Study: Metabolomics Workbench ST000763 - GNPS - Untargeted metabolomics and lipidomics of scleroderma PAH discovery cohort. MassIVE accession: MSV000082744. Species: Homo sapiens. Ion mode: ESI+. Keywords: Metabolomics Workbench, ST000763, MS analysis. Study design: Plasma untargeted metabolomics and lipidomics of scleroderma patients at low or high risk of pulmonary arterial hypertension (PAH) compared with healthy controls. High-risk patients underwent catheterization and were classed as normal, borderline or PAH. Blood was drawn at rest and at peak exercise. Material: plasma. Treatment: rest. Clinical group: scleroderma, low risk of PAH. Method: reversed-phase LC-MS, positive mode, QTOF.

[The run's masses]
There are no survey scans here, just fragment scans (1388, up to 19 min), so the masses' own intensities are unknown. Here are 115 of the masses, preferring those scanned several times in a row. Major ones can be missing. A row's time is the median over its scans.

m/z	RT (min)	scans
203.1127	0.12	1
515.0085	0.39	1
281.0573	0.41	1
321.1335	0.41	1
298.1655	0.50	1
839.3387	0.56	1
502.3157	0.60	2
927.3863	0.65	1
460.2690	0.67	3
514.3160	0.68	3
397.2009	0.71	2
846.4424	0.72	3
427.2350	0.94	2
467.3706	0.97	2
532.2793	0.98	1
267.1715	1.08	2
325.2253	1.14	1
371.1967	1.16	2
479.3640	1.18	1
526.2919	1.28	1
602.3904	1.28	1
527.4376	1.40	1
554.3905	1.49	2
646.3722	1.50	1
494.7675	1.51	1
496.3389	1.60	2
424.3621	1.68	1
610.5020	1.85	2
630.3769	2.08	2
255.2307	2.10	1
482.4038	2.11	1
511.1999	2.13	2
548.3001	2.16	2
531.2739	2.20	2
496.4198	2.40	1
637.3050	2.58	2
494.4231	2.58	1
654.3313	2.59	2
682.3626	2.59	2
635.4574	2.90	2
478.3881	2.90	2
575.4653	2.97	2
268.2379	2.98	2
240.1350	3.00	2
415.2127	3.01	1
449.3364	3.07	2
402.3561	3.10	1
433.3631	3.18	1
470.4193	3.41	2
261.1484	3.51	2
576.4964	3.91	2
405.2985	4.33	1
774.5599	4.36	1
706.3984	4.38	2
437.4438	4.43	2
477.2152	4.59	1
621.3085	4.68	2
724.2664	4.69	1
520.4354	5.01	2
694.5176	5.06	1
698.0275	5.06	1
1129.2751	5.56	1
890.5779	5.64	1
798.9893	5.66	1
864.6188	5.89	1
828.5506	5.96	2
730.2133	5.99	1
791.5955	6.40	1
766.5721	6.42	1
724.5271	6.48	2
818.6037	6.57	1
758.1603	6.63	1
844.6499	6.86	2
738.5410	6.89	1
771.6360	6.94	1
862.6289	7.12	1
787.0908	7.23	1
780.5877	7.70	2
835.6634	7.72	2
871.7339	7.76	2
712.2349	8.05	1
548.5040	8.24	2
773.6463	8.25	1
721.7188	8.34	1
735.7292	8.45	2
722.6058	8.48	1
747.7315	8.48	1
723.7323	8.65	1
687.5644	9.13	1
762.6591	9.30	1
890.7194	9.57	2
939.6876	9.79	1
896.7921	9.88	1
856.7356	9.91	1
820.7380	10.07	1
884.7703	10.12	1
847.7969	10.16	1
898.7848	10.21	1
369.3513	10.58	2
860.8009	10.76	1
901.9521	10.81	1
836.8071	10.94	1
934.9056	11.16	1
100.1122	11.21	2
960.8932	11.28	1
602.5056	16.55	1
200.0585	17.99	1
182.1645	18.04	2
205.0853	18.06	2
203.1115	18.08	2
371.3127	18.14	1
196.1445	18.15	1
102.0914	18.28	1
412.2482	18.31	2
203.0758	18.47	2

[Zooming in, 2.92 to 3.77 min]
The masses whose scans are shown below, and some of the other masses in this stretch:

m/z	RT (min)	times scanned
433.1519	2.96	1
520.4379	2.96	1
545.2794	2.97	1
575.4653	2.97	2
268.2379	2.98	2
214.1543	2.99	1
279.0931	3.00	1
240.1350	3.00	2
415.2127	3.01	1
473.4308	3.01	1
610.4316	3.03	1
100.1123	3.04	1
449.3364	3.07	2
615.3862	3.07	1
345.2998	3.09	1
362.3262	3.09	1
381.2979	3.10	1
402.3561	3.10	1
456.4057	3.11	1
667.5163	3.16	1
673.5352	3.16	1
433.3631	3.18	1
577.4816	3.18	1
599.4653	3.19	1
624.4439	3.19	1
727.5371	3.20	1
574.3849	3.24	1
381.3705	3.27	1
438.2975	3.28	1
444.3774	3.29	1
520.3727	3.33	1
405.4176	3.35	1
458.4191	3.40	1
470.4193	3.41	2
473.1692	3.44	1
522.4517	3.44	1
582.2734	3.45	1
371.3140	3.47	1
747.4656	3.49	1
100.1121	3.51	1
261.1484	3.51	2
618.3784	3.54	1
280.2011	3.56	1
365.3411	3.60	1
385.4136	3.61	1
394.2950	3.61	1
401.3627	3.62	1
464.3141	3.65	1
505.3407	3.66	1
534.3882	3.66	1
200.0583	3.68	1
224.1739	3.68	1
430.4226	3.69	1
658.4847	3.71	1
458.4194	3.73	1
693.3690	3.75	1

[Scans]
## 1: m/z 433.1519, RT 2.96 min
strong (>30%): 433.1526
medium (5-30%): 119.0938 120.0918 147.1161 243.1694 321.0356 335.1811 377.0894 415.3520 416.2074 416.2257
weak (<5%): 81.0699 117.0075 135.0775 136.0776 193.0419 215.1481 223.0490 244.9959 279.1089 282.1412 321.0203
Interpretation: Precursor loses C4H8 to 377.0894. Fragments with one fitting formula: 81.0699 C6H9+.

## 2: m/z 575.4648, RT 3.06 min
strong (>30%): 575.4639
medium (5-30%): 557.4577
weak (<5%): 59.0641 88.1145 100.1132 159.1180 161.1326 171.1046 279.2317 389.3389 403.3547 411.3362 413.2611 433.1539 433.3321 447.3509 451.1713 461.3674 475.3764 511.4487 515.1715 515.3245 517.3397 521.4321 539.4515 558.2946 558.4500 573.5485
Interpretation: Ion formula probably C36H63O5+.
Fragment ions: 161.1326: C12H17+; 279.2317: C18H31O2+; 403.3547: C27H47O2+; 433.3321: C27H45O4+; 475.3764: C30H51O4+; 511.4487: C35H59O2+ (CH2O2 + H2O lost); 557.4577: C36H61O4+ (H2O lost); 575.4639: precursor

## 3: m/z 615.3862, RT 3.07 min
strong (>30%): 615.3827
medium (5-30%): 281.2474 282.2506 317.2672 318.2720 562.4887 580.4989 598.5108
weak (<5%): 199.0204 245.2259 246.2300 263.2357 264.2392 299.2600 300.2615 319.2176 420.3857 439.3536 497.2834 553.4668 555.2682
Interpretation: Ion formula C34H56NaO8+; adduct and structure open. This ion alone may not settle the call.

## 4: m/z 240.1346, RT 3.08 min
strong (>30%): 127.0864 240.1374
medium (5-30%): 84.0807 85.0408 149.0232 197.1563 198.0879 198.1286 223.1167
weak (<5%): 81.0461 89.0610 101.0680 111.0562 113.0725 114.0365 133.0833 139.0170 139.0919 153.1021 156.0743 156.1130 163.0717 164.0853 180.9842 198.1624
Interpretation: Precursor loses C3H6 to 198.0879. Fragments with one fitting formula: 85.0408 C3H5N2O+, 84.0807 C5H10N+.

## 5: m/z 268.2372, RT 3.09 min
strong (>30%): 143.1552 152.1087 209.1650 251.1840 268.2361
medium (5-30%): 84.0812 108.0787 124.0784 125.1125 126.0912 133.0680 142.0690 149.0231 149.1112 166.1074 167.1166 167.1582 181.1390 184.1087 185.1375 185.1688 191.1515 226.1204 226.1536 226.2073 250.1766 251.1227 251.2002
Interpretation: Precursor loses C3H9N to 209.1650. Fragments with one fitting formula: 143.1552 C8H19N2+, 84.0812 C5H10N+.

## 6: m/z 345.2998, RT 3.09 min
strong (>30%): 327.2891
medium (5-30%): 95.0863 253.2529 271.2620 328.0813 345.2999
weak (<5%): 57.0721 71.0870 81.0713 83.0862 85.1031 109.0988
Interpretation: Tentatively the lipid MG 17:0 (C20H40O4, [M+H]+).
Fragment ions: 95.0863: C7H11+; 253.2529: C17H33O+ (C3H8O3 lost); 271.2620: C17H35O2+ (C3H6O2 lost); 327.2891: C20H39O3+ (H2O lost); 345.2999: precursor

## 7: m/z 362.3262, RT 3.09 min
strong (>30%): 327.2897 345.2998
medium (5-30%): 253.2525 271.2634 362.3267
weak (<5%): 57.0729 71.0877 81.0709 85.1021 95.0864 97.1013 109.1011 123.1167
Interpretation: Elutes with scan 6, and the two masses fit one molecule, C20H40O4, as [M+H]+ there and [M+NH4]+ here. Probably MG 17:0, C20H40O4, as [M+NH4]+.
Fragment ions: 253.2525: C17H33O+; 271.2634: C17H35O2+ (C3H9NO2 lost); 327.2897: C20H39O3+ (H2O + NH3 lost); 345.2998: C20H41O4+ (NH3 lost); 362.3267: precursor

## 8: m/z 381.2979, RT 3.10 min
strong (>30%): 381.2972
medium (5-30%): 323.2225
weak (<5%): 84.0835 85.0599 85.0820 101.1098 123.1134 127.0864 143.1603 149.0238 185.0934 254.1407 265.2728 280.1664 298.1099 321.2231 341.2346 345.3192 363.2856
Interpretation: Candidate ion formulas, none certain: C23H41O4+, score 0.35.

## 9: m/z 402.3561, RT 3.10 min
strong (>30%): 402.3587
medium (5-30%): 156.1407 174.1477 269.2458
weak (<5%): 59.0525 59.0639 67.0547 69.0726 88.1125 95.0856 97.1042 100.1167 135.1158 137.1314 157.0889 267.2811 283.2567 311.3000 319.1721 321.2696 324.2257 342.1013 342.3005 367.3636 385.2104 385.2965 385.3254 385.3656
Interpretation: Ion formula probably C23H48NO4+. This scan alone may not settle the call.

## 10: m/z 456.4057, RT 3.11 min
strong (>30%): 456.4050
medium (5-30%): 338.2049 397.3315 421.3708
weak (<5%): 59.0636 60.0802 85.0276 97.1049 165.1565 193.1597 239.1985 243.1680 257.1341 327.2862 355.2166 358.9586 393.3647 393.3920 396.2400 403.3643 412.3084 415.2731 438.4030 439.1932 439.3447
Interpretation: Level 3: CAR 20:0 | C27H53NO4 | [M+H]+. The spectrum gives chain length, not branching or attachment site.
Fragment ions: 60.0802: C3H10N+; 85.0276: C4H5O2+; 193.1597: C13H21O+; 397.3315: C24H45O4+ (C3H9N lost); 421.3708: C27H49O3+ (H2O + NH3 lost); 456.4050: precursor

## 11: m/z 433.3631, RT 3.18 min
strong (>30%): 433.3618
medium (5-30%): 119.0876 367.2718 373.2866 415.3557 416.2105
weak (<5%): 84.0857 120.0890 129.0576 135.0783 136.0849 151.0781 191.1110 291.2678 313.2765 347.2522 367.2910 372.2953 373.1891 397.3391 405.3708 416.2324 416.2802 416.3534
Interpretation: Precursor loses H2O to 415.3557, CO to 405.3708.

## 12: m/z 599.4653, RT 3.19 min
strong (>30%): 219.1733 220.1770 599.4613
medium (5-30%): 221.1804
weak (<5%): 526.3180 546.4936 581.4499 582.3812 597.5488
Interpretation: Ion formula probably C36H64NaO5+. This ion alone may not settle the call.

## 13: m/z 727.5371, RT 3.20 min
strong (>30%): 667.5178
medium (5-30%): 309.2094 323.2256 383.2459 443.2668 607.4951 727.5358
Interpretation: Precursor loses C2H4O2 to 667.5178. Candidate ion formulas, none certain: C40H76N2O7P+, score 0.26.

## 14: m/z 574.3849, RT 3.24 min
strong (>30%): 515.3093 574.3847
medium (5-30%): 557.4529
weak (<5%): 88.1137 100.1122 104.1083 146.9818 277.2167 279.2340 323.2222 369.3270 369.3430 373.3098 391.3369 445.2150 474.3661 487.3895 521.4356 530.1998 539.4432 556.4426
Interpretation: C28H58NNaO7P+; most likely C28H58NO7P as [M+Na]+. No structure assigned.
Fragment ions: 100.1122: C6H14N+; 146.9818: C2H5NaO4P+; 277.2167: C18H29O2+; 279.2340: C18H31O2+; 515.3093: C25H49NaO7P+ (C3H9N lost); 574.3847: precursor

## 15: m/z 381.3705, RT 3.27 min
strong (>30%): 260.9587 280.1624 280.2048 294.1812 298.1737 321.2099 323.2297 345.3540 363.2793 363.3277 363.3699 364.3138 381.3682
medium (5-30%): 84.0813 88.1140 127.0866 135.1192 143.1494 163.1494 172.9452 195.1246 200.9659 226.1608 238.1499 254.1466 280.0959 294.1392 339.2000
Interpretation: Fragments with one fitting formula: 163.1494 C12H19+, 84.0813 C5H10N+. Possible markers: 84.0813 (lysine or pipecolate immonium).

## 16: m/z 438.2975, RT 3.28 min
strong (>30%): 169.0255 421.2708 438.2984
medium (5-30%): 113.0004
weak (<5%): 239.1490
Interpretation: Precursor loses NH3 to 421.2708. Candidate ion formulas, none certain: C21H45NO6P+, score 0.83. Under C21H45NO6P+: fragment formulas: 421.2708 C21H42O6P+, 169.0255 C4H10O5P+, 113.0004 CH6O4P+.

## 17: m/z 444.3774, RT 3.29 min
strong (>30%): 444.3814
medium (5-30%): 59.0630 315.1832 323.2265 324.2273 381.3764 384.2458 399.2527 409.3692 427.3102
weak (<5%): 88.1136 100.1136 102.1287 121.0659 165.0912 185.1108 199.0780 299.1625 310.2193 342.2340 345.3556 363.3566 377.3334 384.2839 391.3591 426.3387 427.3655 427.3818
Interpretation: Fragments with one fitting formula: 121.0659 C8H9O+, 102.1287 C6H16N+.

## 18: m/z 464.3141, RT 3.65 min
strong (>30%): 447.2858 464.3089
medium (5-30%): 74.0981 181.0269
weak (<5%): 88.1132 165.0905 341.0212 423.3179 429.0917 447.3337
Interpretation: Candidate ion formulas, none certain: C23H47NO6P+, score 0.67; C25H42N3O5+, score 0.10. Under C23H47NO6P+: peaks explained: 447.2858 C23H44O6P+, 181.0269 C5H10O5P+.

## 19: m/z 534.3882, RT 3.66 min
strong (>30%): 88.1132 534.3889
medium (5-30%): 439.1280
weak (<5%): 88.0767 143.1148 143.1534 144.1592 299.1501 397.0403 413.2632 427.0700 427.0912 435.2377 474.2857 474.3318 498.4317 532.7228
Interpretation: Fragments with one fitting formula: 143.1534 C8H19N2+, 88.1132 C5H14N+, 88.0767 C4H10NO+.

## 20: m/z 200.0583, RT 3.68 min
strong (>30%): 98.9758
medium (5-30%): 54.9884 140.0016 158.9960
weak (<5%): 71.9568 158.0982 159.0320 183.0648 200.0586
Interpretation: Probably not a sample metabolite as such: calcium adduct ion, CaC7H14NO3+.

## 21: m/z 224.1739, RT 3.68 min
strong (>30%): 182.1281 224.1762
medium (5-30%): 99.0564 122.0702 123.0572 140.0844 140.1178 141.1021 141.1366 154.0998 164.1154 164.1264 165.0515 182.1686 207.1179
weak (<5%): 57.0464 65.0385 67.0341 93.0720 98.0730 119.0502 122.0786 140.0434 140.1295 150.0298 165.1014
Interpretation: Precursor loses C3H6 to 182.1281, C3H9N to 165.1014. Fragments with one fitting formula: 140.1178 C7H14N3+.

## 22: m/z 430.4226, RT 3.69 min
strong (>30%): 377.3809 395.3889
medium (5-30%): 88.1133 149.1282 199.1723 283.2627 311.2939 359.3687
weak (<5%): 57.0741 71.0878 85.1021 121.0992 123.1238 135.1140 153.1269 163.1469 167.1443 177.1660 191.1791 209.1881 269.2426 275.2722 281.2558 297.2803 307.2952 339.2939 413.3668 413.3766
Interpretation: Ion formula probably C26H56NO3+. This scan alone may not settle the call.
Fragment ions: 359.3687: C26H47+; 395.3889: C26H51O2+ (H2O + NH3 lost)

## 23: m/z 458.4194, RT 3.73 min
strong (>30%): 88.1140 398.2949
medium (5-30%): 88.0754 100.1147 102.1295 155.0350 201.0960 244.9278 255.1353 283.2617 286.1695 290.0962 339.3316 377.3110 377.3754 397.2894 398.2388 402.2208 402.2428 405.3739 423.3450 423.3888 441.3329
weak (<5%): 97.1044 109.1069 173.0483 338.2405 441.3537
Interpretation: Fragments with one fitting formula: 155.0350 C7H7O4+, 88.0754 C4H10NO+.

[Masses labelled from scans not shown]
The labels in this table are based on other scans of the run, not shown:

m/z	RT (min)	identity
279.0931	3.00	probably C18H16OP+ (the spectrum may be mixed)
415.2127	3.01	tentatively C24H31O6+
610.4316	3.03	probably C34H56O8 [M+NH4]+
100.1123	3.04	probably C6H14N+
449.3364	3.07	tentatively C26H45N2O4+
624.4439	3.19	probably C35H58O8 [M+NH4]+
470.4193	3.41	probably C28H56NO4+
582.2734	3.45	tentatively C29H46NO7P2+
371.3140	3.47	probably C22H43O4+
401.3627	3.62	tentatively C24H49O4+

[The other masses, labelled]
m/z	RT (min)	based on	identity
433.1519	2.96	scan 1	no label
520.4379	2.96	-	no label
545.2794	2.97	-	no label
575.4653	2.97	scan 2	tentatively C36H63O5+
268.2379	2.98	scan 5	no label
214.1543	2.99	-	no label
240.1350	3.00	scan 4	no label
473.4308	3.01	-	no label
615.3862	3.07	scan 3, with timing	probably [M+Na]+ of the molecule that gives 610.4316 (C34H56O8)
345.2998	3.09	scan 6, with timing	probably [M+H]+ of the molecule that gives 362.3262 (likely MG 17:0)
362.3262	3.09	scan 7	likely MG 17:0, C20H40O4 [M+NH4]+
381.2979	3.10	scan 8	no label
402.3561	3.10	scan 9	tentatively C23H48NO4+
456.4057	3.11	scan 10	CAR 20:0, C27H53NO4 [M+H]+
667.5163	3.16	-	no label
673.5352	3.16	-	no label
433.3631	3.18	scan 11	no label
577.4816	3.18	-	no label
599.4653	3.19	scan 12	tentatively C36H64NaO5+
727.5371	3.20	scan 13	no label
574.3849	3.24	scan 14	probably C28H58NO7P [M+Na]+
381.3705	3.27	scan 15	no label
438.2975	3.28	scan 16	no label
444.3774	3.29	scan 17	no label
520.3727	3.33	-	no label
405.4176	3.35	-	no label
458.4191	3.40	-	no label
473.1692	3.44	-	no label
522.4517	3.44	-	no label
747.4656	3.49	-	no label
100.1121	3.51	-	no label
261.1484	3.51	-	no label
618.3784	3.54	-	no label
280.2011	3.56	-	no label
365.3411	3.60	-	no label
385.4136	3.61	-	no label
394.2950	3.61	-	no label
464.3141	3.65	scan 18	no label
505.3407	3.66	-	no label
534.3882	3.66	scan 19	no label
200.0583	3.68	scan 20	probably a calcium adduct ion
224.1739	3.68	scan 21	no label
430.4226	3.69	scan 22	tentatively C26H56NO3+
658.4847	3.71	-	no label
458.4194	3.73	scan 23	no label
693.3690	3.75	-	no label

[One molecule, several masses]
- At 3.03 min, 2 masses probably come from one molecule, C34H56O8: 610.4316 [M+NH4]+ and 615.3862 [M+Na]+.
- At 3.09 min, 2 masses probably come from one molecule, likely MG 17:0 (C20H40O4): 362.3262 [M+NH4]+ and 345.2998 [M+H]+.